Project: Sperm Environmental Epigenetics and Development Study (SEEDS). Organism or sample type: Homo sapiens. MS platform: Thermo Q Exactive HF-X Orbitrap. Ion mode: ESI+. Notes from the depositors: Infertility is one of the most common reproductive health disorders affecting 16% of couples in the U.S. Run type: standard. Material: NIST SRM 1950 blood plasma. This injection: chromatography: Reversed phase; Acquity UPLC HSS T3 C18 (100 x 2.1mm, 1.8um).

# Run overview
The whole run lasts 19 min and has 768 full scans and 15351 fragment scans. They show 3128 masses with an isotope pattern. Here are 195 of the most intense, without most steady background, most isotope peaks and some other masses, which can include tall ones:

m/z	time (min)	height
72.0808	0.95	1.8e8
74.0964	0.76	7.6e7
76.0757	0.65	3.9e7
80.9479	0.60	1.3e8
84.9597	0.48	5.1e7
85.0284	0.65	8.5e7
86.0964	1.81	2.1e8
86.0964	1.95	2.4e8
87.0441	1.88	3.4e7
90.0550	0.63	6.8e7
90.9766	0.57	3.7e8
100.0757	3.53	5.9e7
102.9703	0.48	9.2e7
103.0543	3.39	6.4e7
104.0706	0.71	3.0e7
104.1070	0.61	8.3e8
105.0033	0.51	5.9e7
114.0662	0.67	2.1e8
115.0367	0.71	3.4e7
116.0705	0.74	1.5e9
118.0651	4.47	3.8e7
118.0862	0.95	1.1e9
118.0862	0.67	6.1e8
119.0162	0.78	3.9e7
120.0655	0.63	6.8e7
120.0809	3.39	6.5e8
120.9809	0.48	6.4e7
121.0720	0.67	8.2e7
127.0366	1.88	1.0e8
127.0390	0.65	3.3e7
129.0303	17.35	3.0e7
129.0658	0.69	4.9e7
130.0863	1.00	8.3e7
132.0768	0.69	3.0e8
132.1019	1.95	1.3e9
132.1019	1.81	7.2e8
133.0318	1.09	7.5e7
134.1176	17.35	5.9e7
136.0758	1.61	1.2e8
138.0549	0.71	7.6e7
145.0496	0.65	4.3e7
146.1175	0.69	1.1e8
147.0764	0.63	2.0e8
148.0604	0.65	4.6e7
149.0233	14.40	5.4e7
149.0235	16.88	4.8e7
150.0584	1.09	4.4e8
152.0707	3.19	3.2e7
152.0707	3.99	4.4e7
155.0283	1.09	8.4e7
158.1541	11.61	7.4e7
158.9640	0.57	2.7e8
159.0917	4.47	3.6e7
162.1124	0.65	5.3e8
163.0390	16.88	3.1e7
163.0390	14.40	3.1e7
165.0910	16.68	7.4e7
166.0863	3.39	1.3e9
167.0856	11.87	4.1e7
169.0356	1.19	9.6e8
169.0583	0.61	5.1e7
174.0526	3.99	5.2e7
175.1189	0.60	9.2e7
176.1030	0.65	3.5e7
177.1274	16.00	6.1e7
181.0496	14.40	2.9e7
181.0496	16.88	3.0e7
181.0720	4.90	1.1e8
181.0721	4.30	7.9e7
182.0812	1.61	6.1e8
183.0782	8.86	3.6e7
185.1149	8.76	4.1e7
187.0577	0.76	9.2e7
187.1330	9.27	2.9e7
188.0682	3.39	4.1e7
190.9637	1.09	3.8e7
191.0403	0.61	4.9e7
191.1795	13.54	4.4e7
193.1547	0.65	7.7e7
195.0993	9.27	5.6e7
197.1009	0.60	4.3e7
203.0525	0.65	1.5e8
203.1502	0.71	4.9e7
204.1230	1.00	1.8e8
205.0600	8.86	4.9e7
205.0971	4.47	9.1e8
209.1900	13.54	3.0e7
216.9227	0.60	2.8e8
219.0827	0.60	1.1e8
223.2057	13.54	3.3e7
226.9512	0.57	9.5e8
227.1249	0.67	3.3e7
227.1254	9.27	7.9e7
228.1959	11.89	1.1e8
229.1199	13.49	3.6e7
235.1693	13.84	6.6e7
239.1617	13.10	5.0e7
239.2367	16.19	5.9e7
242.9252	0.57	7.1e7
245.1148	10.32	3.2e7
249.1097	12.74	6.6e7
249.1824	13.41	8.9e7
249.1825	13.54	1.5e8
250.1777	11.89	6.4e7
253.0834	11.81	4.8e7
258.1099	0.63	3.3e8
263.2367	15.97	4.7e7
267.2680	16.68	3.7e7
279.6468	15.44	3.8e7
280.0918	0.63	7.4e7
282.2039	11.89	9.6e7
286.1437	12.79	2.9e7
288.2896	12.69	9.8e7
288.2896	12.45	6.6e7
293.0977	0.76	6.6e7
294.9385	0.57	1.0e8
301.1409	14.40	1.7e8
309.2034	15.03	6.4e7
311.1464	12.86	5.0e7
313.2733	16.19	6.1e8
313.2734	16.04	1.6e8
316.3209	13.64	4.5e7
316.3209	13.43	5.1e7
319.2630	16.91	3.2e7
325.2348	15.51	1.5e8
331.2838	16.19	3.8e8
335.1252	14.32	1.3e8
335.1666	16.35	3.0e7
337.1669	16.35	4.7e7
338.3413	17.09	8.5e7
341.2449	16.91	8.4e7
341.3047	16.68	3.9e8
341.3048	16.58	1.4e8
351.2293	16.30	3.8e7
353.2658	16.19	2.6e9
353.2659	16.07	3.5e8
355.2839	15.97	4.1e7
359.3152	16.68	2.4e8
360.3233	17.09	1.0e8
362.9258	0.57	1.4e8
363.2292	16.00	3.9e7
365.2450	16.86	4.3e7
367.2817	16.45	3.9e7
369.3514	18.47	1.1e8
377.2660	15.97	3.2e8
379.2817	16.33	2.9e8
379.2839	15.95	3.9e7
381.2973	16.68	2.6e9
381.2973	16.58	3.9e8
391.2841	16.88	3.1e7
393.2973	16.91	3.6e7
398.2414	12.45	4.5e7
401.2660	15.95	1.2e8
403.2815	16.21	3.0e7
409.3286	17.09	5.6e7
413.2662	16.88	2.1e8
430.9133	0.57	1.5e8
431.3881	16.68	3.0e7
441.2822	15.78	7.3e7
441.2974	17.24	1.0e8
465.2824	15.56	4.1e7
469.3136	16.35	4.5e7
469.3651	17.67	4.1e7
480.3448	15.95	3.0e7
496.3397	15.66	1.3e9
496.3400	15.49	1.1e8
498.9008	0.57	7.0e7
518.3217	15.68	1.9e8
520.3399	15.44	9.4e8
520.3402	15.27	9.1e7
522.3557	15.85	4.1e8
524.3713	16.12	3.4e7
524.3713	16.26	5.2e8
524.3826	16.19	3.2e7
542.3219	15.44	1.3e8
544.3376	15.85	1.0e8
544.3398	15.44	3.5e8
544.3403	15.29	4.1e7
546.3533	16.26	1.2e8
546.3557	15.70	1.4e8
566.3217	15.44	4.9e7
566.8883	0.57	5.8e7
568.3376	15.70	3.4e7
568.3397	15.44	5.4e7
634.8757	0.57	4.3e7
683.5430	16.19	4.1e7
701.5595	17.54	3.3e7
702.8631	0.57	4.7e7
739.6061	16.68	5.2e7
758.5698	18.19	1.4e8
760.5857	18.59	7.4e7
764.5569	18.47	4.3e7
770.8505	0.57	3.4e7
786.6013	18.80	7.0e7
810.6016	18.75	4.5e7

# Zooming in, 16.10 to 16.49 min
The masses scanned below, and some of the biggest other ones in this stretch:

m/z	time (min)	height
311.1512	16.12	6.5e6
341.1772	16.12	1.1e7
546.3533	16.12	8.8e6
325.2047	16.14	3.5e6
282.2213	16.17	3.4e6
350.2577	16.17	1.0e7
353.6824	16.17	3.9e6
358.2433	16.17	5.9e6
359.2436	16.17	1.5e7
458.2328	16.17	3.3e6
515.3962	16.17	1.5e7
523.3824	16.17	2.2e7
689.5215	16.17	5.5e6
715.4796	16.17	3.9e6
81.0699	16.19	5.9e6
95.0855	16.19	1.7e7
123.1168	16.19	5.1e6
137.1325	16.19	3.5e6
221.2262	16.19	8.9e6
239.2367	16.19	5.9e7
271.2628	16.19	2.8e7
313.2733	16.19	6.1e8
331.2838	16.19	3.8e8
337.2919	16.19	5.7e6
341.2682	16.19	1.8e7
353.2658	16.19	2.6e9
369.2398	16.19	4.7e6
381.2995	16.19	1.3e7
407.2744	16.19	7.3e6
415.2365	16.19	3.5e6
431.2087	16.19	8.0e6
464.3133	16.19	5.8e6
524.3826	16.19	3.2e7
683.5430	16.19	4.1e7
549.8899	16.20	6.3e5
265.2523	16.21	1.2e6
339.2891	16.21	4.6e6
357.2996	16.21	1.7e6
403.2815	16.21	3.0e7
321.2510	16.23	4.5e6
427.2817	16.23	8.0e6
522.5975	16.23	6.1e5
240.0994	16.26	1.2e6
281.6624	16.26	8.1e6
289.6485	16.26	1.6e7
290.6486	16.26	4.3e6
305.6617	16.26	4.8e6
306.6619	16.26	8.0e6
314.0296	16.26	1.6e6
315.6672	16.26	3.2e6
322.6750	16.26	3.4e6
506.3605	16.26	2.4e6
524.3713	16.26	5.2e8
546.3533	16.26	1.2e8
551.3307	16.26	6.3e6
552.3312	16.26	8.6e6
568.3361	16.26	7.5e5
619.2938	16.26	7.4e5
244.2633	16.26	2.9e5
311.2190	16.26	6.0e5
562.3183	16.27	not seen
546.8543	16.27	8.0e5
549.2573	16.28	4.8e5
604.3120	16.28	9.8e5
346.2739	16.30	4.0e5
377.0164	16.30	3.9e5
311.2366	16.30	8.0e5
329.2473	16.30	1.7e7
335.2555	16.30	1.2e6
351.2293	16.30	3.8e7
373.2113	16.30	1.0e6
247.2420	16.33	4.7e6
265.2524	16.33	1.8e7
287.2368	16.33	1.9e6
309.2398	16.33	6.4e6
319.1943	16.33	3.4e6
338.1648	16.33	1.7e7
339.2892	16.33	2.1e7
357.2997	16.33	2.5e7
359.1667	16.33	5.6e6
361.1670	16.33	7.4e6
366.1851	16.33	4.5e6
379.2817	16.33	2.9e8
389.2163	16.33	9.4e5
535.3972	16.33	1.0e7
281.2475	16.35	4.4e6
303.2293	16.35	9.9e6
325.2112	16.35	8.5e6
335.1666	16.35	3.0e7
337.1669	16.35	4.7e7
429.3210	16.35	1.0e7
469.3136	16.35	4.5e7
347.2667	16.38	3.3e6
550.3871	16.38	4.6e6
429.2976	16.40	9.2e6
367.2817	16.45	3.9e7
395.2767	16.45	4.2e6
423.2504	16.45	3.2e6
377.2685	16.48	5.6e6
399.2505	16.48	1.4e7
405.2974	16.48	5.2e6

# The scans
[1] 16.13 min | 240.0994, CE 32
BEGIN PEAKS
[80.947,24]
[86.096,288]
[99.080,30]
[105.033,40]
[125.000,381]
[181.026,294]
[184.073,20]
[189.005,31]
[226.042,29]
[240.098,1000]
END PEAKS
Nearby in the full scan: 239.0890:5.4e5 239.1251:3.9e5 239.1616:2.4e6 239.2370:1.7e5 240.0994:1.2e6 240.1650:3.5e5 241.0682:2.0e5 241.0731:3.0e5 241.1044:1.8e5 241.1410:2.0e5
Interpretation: Composition C8H19NO5P+; not identified further. Confidence 1.00. Class: Organic phosphoric acids and derivatives.
Fragment ions: m/z 240.098 C8H19NO5P+ (precursor) | m/z 184.073 C5H15NO4P+ loss of C3H4O | m/z 181.026 C5H10O5P+ loss of C3H9N | m/z 125.000 C2H6O4P+ | m/z 105.033 C7H5O+ | m/z 99.080 C6H11O+ | m/z 86.096 C5H12N+

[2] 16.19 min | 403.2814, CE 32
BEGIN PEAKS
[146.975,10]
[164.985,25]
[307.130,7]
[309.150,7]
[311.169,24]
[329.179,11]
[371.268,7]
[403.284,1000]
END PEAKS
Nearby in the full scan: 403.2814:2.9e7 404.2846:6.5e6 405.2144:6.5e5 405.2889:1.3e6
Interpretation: Composition C23H40NaO4+; not identified further. This ion alone may not settle the call.

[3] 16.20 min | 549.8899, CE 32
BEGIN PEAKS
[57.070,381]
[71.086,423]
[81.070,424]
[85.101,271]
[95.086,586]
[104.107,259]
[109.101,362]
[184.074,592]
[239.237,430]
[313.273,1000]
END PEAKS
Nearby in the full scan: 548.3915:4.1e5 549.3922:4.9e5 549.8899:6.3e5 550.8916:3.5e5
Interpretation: By mass alone: 109.101 C8H13+, 104.107 C5H14NO+, 95.086 C7H11+, 85.101 C6H13+, 81.070 C6H9+, 71.086 C5H11+, 57.070 C4H9+.

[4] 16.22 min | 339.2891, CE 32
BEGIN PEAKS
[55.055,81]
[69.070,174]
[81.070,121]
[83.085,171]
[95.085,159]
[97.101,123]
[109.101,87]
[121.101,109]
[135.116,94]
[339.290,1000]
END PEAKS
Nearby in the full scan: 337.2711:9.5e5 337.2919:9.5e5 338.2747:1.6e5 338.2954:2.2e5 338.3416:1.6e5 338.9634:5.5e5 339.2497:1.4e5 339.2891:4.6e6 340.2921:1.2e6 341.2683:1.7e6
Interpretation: Composition C21H39O3+; not identified further. Confidence 1.00.
Fragment ions: m/z 339.290 C21H39O3+ (precursor) | m/z 135.116 C10H15+ | m/z 121.101 C9H13+ | m/z 109.101 C8H13+ | m/z 97.101 C7H13+ | m/z 95.085 C7H11+ | m/z 83.085 C6H11+ | m/z 81.070 C6H9+ | m/z 69.070 C5H9+ | m/z 55.055 C4H7+

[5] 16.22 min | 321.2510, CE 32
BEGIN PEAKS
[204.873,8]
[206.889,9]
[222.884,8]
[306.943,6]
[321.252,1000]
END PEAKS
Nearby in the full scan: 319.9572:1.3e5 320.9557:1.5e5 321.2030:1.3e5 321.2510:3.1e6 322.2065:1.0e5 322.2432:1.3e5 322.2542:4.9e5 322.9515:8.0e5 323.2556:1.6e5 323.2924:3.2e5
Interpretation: Composition C17H34N2NaO2+; not identified further. This ion alone may not settle the call.

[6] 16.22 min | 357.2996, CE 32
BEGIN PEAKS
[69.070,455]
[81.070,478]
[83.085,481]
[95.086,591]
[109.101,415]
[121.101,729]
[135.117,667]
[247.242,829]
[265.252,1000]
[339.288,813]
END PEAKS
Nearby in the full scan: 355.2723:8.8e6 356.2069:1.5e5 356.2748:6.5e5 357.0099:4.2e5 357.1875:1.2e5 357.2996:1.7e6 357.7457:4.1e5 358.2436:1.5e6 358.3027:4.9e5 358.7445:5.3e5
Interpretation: [M+H]+ of MG 18:1, C21H40O4. Confidence 0.96.
Fragment ions: m/z 265.252 C18H33O+ loss of C3H8O3 | m/z 247.242 C18H31+ | m/z 135.117 C10H15+ | m/z 121.101 C9H13+ | m/z 109.101 C8H13+ | m/z 95.086 C7H11+ | m/z 83.085 C6H11+ | m/z 81.070 C6H9+ | m/z 69.070 C5H9+

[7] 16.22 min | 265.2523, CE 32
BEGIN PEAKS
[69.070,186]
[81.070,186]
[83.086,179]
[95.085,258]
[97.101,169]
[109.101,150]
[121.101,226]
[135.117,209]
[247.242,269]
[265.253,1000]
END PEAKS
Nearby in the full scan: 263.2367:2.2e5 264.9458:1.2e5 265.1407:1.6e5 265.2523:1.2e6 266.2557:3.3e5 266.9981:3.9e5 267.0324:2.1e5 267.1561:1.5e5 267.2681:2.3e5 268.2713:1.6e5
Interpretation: Composition C18H33O+; not identified further. Confidence 1.00. Class: Fatty Acyls.
Fragment ions: m/z 265.253 C18H33O+ (precursor) | m/z 247.242 C18H31+ loss of H2O | m/z 135.117 C10H15+ | m/z 121.101 C9H13+ | m/z 109.101 C8H13+ | m/z 97.101 C7H13+ | m/z 95.085 C7H11+ | m/z 83.086 C6H11+ | m/z 81.070 C6H9+ | m/z 69.070 C5H9+

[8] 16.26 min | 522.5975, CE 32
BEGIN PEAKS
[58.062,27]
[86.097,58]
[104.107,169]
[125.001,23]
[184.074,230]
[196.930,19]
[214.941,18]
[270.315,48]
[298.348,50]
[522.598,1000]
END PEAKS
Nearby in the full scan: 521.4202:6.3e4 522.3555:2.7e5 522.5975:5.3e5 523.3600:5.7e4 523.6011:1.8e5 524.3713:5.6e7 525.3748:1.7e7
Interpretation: By mass alone: 104.107 C5H14NO+, 86.097 C5H12N+.

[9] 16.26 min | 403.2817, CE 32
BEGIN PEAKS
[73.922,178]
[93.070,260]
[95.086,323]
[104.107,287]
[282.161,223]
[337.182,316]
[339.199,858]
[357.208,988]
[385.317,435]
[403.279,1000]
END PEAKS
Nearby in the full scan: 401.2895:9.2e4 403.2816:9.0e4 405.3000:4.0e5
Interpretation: By mass alone: 104.107 C5H14NO+, 95.086 C7H11+, 93.070 C7H9+.

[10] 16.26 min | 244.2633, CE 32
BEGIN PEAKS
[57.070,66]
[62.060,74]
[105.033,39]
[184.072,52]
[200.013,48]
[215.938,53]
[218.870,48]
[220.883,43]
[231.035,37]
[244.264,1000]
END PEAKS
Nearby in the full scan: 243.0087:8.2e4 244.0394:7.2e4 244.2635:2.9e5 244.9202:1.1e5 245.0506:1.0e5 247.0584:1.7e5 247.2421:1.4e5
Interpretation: By mass alone: 62.060 C2H8NO+, 57.070 C4H9+.

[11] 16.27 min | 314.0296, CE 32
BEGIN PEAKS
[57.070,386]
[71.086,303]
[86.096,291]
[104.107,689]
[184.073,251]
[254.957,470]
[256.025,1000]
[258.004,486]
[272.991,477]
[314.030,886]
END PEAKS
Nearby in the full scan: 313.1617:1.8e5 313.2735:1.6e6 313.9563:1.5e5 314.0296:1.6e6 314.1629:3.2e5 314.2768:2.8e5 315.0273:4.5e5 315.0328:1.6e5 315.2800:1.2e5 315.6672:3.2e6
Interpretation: Mass differences fit C3H9N to 254.957. By mass alone: 104.107 C5H14NO+, 86.096 C5H12N+, 71.086 C5H11+, 57.070 C4H9+.

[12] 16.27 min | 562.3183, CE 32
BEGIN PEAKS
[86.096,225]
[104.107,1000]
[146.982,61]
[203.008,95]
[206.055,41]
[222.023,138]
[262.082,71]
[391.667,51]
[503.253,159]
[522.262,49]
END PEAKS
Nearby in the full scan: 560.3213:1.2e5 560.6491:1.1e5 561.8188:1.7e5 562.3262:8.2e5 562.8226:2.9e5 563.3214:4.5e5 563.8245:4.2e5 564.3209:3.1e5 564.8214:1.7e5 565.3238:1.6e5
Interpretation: By mass alone: 104.107 C5H14NO+, 86.096 C5H12N+.

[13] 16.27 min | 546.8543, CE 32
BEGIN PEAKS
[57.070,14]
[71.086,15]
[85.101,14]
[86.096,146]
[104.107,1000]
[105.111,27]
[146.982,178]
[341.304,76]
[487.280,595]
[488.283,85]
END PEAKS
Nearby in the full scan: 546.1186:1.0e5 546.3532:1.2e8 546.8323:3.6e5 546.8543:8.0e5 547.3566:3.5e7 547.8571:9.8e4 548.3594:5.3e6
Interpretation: By mass alone: 104.107 C5H14NO+, 86.096 C5H12N+. The spectrum may be mixed.

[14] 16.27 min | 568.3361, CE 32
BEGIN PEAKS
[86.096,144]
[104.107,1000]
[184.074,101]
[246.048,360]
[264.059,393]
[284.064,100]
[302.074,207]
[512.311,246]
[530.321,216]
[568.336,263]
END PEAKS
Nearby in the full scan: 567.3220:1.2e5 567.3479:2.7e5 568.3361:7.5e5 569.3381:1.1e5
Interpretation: By mass alone: 104.107 C5H14NO+, 86.096 C5H12N+.

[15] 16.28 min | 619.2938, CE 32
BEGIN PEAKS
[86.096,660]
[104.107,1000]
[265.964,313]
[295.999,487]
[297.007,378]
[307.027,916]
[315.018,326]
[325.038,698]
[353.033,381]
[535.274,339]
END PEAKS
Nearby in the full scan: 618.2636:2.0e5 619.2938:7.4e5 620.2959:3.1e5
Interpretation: By mass alone: 104.107 C5H14NO+, 86.096 C5H12N+.

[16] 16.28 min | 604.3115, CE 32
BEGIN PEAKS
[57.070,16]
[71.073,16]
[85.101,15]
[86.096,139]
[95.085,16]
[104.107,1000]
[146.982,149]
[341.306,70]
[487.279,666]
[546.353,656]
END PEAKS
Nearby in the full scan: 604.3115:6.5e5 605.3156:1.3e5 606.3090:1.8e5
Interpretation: By mass alone: 104.107 C5H14NO+, 86.096 C5H12N+.

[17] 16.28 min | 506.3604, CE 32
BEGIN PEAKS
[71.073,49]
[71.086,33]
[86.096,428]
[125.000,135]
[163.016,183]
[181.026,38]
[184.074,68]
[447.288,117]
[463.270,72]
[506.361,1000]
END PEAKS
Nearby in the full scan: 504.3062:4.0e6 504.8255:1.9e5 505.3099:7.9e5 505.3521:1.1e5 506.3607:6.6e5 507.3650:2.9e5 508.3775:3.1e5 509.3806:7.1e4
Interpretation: Composition C26H53NO6P+; not identified further. Confidence 1.00. Class: Glycerophospholipids.
Fragment ions: m/z 506.361 C26H53NO6P+ (precursor) | m/z 447.288 C23H44O6P+ loss of C3H9N | m/z 184.074 C5H15NO4P+ | m/z 181.026 C5H10O5P+ | m/z 163.016 C5H8O4P+ | m/z 125.000 C2H6O4P+ | m/z 86.096 C5H12N+ | m/z 71.086 C5H11+

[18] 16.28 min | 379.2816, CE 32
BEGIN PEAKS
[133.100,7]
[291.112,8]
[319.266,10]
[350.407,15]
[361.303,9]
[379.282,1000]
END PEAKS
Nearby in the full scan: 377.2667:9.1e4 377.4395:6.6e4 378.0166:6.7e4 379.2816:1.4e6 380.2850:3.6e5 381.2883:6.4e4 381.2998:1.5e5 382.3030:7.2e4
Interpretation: Composition C21H40NaO4+; not identified further. This ion alone may not settle the call.

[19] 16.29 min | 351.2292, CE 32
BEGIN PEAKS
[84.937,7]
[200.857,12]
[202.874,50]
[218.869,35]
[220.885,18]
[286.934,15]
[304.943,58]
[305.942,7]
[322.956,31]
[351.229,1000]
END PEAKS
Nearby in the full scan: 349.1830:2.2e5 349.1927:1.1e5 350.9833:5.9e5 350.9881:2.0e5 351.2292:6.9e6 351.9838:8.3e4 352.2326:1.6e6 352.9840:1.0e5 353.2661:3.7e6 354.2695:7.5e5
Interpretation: Composition C22H32NaO2+; not identified further. This ion alone may not settle the call.

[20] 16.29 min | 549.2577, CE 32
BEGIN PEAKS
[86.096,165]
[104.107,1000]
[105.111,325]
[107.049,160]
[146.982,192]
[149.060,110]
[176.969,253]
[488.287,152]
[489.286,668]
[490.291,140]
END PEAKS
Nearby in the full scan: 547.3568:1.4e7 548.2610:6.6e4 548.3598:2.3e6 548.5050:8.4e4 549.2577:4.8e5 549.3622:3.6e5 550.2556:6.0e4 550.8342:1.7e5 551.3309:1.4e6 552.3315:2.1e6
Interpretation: By mass alone: 107.049 C7H7O+, 104.107 C5H14NO+, 86.096 C5H12N+.

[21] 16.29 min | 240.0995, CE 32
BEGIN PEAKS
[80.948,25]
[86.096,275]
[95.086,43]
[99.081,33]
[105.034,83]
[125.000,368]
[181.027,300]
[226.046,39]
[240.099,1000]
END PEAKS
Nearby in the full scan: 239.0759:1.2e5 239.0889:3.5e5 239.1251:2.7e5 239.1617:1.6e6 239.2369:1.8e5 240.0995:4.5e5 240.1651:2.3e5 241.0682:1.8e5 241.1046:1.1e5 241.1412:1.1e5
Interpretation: Mass differences fit C3H9N to 181.027. By mass alone: 99.081 C6H11O+, 86.096 C5H12N+. Tentative formulas, best first: C13H15NNaO2+, score 0.10.

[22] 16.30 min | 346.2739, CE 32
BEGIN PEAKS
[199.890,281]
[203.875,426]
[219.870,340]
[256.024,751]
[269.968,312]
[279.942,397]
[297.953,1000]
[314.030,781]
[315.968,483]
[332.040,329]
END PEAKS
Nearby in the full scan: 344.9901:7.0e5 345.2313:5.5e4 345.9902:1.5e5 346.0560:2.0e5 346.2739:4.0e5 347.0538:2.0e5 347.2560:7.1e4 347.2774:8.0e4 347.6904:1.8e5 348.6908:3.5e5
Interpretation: Best ion formula, uncertain: C22H36NO2+. This scan alone may not settle the call. Much of the strong signal is not assigned to this ion.

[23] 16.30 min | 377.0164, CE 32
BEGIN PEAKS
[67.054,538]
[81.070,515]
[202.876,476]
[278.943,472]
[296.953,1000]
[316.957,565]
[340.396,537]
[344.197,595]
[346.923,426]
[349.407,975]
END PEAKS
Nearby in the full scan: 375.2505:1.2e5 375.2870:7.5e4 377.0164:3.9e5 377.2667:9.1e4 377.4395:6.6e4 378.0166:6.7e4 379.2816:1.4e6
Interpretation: Reads as inorganic or metal-containing ion. This scan alone may not settle the call. Confidence 0.78.

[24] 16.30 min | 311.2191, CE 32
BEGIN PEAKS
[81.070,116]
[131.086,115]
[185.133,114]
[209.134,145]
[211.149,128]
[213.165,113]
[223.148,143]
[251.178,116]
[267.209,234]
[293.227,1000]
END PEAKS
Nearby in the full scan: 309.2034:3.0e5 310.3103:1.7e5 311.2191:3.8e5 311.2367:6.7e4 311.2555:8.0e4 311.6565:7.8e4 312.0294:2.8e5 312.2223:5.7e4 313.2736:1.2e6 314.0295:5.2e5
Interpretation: Reads as siloxane background ion. This scan alone may not settle the call. Confidence 0.93.

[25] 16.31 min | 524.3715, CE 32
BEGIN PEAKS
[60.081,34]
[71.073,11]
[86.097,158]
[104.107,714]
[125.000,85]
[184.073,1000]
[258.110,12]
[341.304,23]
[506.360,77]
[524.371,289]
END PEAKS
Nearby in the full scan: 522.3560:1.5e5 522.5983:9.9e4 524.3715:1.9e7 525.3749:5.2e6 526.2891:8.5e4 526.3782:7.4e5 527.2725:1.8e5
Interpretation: LPC 18:0, C26H54NO7P, [M+H]+; lysophosphatidylcholine by its class-specific fragments. Branching and the place of the chain on the backbone are not determined.
Fragment ions: m/z 524.371 C26H55NO7P+ (precursor) | m/z 506.360 C26H53NO6P+ loss of H2O | m/z 184.073 C5H15NO4P+ | m/z 125.000 C2H6O4P+ | m/z 104.107 C5H14NO+ | m/z 86.097 C5H12N+

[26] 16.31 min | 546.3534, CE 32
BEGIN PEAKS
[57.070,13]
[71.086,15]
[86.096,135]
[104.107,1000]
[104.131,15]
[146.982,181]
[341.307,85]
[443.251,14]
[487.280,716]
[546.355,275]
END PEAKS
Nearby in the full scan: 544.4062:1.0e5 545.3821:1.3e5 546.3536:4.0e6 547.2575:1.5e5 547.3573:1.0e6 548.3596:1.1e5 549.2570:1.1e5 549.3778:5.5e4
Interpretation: Appears at about the same time as scan 25, and the two masses fit one molecule, C26H54NO7P, as [M+H]+ there and [M+Na]+ here. C26H54NO7P, seen as [M+Na]+: LPC 18:0. The spectrum gives chain length, not branching or attachment site.
Fragment ions: m/z 546.355 C26H54NNaO7P+ (precursor) | m/z 487.280 C23H45NaO7P+ loss of C3H9N | m/z 146.982 C2H5NaO4P+ | m/z 104.107 C5H14NO+ | m/z 86.096 C5H12N+

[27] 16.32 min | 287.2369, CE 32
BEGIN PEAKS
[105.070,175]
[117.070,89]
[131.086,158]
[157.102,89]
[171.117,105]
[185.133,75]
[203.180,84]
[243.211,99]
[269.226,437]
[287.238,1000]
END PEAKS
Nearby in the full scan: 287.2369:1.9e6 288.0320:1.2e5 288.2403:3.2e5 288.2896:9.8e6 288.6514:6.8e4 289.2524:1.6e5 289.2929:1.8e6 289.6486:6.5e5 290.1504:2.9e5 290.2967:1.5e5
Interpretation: C20H31O+; most likely C20H32O2 as [M+H-H2O]+. No structure assigned. Confidence 0.86.
Fragment ions: m/z 287.238 C20H31O+ (precursor) | m/z 269.226 C20H29+ loss of H2O | m/z 243.211 C18H27+ loss of C2H4O | m/z 203.180 C15H23+ loss of C5H8O | m/z 185.133 C14H17+ | m/z 171.117 C13H15+ | m/z 157.102 C12H13+ | m/z 131.086 C10H11+ | m/z 117.070 C9H9+ | m/z 105.070 C8H9+

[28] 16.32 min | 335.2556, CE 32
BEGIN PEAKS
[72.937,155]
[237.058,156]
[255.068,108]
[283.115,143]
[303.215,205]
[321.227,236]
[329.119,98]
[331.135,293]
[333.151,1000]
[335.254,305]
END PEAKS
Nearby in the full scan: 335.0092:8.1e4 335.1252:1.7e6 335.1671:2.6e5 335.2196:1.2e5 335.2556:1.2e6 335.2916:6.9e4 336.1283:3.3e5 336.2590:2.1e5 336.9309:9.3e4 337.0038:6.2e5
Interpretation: Best ion formula, uncertain: C19H36NaO3+. This ion alone may not settle the call. The spectrum may be mixed.

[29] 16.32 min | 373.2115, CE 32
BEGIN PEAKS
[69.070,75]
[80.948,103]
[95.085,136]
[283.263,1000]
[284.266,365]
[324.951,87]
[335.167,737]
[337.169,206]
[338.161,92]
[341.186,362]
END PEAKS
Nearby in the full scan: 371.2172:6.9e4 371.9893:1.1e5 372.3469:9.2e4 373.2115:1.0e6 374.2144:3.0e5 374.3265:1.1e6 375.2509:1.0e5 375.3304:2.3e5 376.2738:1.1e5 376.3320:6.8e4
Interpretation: Comes out with scan 19, and together they fit one molecule, C22H32O2, as [M+Na]+ there and [M+2Na-H]+ here. Without that clue: Mass differences fit CH4O to 341.186. By mass alone: 95.085 C7H11+, 69.070 C5H9+.

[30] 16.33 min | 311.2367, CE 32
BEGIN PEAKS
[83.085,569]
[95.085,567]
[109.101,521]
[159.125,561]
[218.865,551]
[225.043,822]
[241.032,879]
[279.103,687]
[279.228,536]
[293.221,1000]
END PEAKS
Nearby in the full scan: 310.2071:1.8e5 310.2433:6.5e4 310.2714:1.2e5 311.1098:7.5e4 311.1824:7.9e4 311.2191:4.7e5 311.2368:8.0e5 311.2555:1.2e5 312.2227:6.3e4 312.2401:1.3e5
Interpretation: Best ion formula, uncertain: C22H31O+. This scan alone may not settle the call.

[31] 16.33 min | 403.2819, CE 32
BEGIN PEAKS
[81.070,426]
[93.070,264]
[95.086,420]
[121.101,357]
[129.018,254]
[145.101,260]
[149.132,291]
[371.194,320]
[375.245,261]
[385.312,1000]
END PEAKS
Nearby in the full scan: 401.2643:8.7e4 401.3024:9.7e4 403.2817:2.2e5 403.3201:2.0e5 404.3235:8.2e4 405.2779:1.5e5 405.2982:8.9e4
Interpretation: Best ion formula, uncertain: C23H40NaO4+. This ion alone may not settle the call. Confidence 0.78.
Fragment ions: m/z 149.132 C11H17+ | m/z 145.101 C11H13+ | m/z 129.018 C5H5O4+ | m/z 121.101 C9H13+ | m/z 95.086 C7H11+ | m/z 93.070 C7H9+ | m/z 81.070 C6H9+

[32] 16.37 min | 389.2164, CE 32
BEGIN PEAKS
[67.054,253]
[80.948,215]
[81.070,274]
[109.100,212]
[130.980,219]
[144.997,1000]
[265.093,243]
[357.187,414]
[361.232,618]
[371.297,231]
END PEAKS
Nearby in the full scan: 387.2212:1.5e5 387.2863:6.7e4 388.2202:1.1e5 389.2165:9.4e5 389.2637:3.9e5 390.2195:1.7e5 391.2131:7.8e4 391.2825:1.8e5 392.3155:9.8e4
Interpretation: By mass alone: 81.070 C6H9+, 67.054 C5H7+.

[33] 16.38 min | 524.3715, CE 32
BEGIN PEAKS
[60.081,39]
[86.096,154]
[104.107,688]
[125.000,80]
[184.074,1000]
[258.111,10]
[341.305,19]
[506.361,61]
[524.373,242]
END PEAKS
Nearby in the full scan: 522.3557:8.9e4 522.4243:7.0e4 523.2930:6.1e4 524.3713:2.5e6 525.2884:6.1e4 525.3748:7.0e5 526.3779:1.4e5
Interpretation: [M+H]+ of LPC 18:0, C26H54NO7P (rule-based lipid annotation). Branching and the place of the chain on the backbone are not determined.
Fragment ions: m/z 524.373 C26H55NO7P+ (precursor) | m/z 506.361 C26H53NO6P+ loss of H2O | m/z 184.074 C5H15NO4P+ | m/z 125.000 C2H6O4P+ | m/z 104.107 C5H14NO+ | m/z 86.096 C5H12N+

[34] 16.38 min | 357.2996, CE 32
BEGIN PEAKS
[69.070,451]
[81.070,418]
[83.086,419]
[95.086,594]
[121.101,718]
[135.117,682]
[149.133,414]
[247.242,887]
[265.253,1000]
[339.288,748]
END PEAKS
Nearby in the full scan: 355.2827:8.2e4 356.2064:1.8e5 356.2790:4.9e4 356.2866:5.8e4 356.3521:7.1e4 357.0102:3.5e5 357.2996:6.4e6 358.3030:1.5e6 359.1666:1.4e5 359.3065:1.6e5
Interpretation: C21H40O4, seen as [M+H]+: MG 18:1. Belongs to monoacylglycerol.
Fragment ions: m/z 265.253 C18H33O+ loss of C3H8O3 | m/z 247.242 C18H31+ | m/z 149.133 C11H17+ | m/z 135.117 C10H15+ | m/z 121.101 C9H13+ | m/z 95.086 C7H11+ | m/z 83.086 C6H11+ | m/z 81.070 C6H9+ | m/z 69.070 C5H9+

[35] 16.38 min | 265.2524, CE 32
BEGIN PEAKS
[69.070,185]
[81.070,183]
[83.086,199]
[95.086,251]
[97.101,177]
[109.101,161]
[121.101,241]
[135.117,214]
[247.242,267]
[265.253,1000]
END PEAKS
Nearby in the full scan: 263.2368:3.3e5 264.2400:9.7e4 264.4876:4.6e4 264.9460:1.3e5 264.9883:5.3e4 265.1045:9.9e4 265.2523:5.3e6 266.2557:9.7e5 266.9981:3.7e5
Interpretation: Appears at about the same time as scan 34, which has this ion among its fragments, so it may be a piece formed before the scan. Going by this scan only: Composition C18H33O+; not identified further. Confidence 1.00. Class: Fatty Acyls.
Fragment ions: m/z 265.253 C18H33O+ (precursor) | m/z 247.242 C18H31+ loss of H2O | m/z 135.117 C10H15+ | m/z 121.101 C9H13+ | m/z 109.101 C8H13+ | m/z 97.101 C7H13+ | m/z 95.086 C7H11+ | m/z 83.086 C6H11+ | m/z 81.070 C6H9+ | m/z 69.070 C5H9+

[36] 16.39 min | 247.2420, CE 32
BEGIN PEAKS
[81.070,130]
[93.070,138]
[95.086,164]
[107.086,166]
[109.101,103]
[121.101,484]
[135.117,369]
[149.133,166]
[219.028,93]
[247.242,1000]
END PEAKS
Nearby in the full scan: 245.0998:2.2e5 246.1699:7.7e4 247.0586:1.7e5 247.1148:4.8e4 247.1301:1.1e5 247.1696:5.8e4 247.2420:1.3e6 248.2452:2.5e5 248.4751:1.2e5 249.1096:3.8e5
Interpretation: Appears at about the same time as scan 34, which has this ion among its fragments, so it may be a piece formed before the scan. Going by this scan only: Composition C18H31+; not identified further. Confidence 1.00.
Fragment ions: m/z 247.242 C18H31+ (precursor) | m/z 149.133 C11H17+ loss of C7H14 | m/z 135.117 C10H15+ | m/z 121.101 C9H13+ | m/z 109.101 C8H13+ | m/z 107.086 C8H11+ | m/z 95.086 C7H11+ | m/z 93.070 C7H9+ | m/z 81.070 C6H9+

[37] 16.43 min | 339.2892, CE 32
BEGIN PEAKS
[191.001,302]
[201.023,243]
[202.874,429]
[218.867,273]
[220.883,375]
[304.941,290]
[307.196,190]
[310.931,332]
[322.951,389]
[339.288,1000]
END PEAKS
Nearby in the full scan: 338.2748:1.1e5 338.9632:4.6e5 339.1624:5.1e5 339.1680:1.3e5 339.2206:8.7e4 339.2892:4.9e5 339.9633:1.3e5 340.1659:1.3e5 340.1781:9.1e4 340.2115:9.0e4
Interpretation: Best ion formula, uncertain: C21H39O3+. Much of the strong signal is not assigned to this ion. The spectrum may be mixed.

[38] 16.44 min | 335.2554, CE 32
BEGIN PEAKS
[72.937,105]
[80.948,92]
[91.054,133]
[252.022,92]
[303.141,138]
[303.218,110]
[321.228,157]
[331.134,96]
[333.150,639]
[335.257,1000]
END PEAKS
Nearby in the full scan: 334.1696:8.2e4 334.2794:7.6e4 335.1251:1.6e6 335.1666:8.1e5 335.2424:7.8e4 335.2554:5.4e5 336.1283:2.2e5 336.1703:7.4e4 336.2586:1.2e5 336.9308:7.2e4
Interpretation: Best ion formula, uncertain: C19H36NaO3+. This ion alone may not settle the call. The spectrum may be mixed.

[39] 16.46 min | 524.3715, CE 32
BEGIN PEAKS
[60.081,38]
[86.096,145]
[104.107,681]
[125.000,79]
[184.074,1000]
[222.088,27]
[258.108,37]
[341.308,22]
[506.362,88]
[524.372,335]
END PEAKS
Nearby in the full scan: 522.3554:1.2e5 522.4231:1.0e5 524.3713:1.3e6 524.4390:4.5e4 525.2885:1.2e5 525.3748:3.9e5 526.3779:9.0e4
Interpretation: Fragments are those of a lysophosphatidylcholine. Mass fits LPC 18:0, C26H54NO7P, as [M+H]+. Branching and the place of the chain on the backbone are not determined.
Fragment ions: m/z 524.372 C26H55NO7P+ (precursor) | m/z 506.362 C26H53NO6P+ loss of H2O | m/z 184.074 C5H15NO4P+ | m/z 125.000 C2H6O4P+ | m/z 104.107 C5H14NO+ | m/z 86.096 C5H12N+

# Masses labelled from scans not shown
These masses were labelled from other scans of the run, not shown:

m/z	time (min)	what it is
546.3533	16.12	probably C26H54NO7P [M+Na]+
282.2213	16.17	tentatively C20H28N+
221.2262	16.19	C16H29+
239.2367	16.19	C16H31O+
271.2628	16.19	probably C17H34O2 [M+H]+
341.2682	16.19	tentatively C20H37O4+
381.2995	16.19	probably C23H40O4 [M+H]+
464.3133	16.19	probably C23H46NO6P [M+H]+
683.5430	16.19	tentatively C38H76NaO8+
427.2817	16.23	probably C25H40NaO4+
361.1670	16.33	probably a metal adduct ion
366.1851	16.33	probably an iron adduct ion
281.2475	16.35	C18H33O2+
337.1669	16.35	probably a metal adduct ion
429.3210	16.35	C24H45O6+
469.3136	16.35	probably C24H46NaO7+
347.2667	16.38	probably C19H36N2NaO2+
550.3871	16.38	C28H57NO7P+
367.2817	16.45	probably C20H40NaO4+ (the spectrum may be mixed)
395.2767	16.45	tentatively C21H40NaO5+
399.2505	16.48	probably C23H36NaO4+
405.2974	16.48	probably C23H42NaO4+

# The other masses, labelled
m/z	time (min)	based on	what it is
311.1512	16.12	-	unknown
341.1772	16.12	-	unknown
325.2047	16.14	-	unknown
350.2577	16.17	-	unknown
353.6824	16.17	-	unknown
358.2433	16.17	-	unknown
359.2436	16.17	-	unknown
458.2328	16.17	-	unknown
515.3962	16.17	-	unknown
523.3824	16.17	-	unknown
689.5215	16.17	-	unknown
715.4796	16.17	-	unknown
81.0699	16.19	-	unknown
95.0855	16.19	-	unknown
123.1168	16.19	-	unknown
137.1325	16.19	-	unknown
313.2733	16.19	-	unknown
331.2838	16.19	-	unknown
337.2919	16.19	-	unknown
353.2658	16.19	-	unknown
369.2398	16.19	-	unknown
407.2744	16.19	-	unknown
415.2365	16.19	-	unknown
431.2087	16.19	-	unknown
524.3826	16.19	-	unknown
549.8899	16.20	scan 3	unknown
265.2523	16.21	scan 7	C18H33O+
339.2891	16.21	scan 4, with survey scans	probably an isotope peak of 337.2919, and not the ion that its scan alone suggests
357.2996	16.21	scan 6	MG 18:1, C21H40O4 [M+H]+
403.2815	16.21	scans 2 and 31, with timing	probably [M+Na]+ of the molecule that gives 381.2995 (C23H40O4)
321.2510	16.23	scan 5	probably C17H34N2NaO2+
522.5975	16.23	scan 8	unknown
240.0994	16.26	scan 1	C8H19NO5P+
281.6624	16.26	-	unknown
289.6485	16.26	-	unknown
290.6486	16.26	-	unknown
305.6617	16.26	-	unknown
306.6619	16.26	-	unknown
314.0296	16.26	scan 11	unknown
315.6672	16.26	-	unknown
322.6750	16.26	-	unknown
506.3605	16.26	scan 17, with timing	probably [M+H-H2O]+ of the molecule that gives 524.3713 (LPC 18:0)
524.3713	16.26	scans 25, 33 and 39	LPC 18:0, C26H54NO7P [M+H]+
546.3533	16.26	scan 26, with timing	probably [M+Na]+ of the molecule that gives 524.3713 (LPC 18:0)
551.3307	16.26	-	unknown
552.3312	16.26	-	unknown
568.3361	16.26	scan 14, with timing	probably [M+2Na-H]+ of the molecule that gives 524.3713 (LPC 18:0)
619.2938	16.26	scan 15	unknown
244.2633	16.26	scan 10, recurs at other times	unknown (perhaps background, or a peak's tail)
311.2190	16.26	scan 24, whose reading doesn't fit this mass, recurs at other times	unknown (perhaps background, or a peak's tail)
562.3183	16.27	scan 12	unknown
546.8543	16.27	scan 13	unknown
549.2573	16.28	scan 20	unknown
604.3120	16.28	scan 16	unknown
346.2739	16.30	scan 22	tentatively C22H36NO2+ (the spectrum may be mixed)
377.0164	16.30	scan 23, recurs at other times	probably an inorganic or metal-containing ion (perhaps background, or a peak's tail)
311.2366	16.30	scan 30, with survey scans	probably an isotope peak of 309.2398, and not the ion that its scan alone suggests
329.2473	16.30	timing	probably [M+H]+ of the molecule that gives 351.2293 (C22H32O2)
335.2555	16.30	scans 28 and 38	tentatively C19H36NaO3+ (the spectrum may be mixed)
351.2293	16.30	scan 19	probably C22H32NaO2+, which with 329.2473 and 373.2113 fits [M+Na]+ of C22H32O2
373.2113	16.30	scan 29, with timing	probably [M+2Na-H]+ of the molecule that gives 351.2293 (C22H32O2)
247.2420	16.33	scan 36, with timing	C18H31+, probably an in-source fragment of the molecule that gives 357.2997 (putatively MG 18:1)
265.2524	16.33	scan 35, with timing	C18H33O+, probably an in-source fragment of the molecule that gives 357.2997 (putatively MG 18:1)
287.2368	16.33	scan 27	probably C20H32O2 [M+H-H2O]+
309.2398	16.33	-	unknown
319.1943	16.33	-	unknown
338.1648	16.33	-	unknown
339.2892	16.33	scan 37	tentatively C21H39O3+ (the spectrum may be mixed)
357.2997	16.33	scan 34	putatively MG 18:1, C21H40O4 [M+H]+
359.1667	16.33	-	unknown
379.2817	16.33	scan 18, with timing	probably [M+Na]+ of the molecule that gives 357.2997 (putatively MG 18:1)
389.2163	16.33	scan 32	unknown
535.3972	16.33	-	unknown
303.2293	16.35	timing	probably [M+Na]+ of the molecule that gives 281.2475 (C18H32O2)
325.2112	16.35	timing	probably [M+2Na-H]+ of the molecule that gives 281.2475 (C18H32O2)
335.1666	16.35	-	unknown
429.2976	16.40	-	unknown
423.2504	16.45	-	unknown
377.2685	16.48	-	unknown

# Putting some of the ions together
- At 16.19 min, 2 masses probably come from one molecule, C23H40O4: 381.2995 [M+H]+ and 403.2815 [M+Na]+.
- At 16.26 min, 4 masses probably come from one molecule, LPC 18:0 (C26H54NO7P): 524.3713 [M+H]+, 546.3533 [M+Na]+, 506.3605 [M+H-H2O]+ and 568.3361 [M+2Na-H]+.
- At 16.30 min, 3 masses probably come from one molecule, C22H32O2: 351.2293 [M+Na]+, 329.2473 [M+H]+ and 373.2113 [M+2Na-H]+.
- At 16.33 min, 4 masses probably come from one molecule, putatively MG 18:1 (C21H40O4): 357.2997 [M+H]+, 379.2817 [M+Na]+, 247.2420 fragment and 265.2524 fragment.
- At 16.35 min, 3 masses probably come from one molecule, C18H32O2: 281.2475 [M+H]+, 303.2293 [M+Na]+ and 325.2112 [M+2Na-H]+.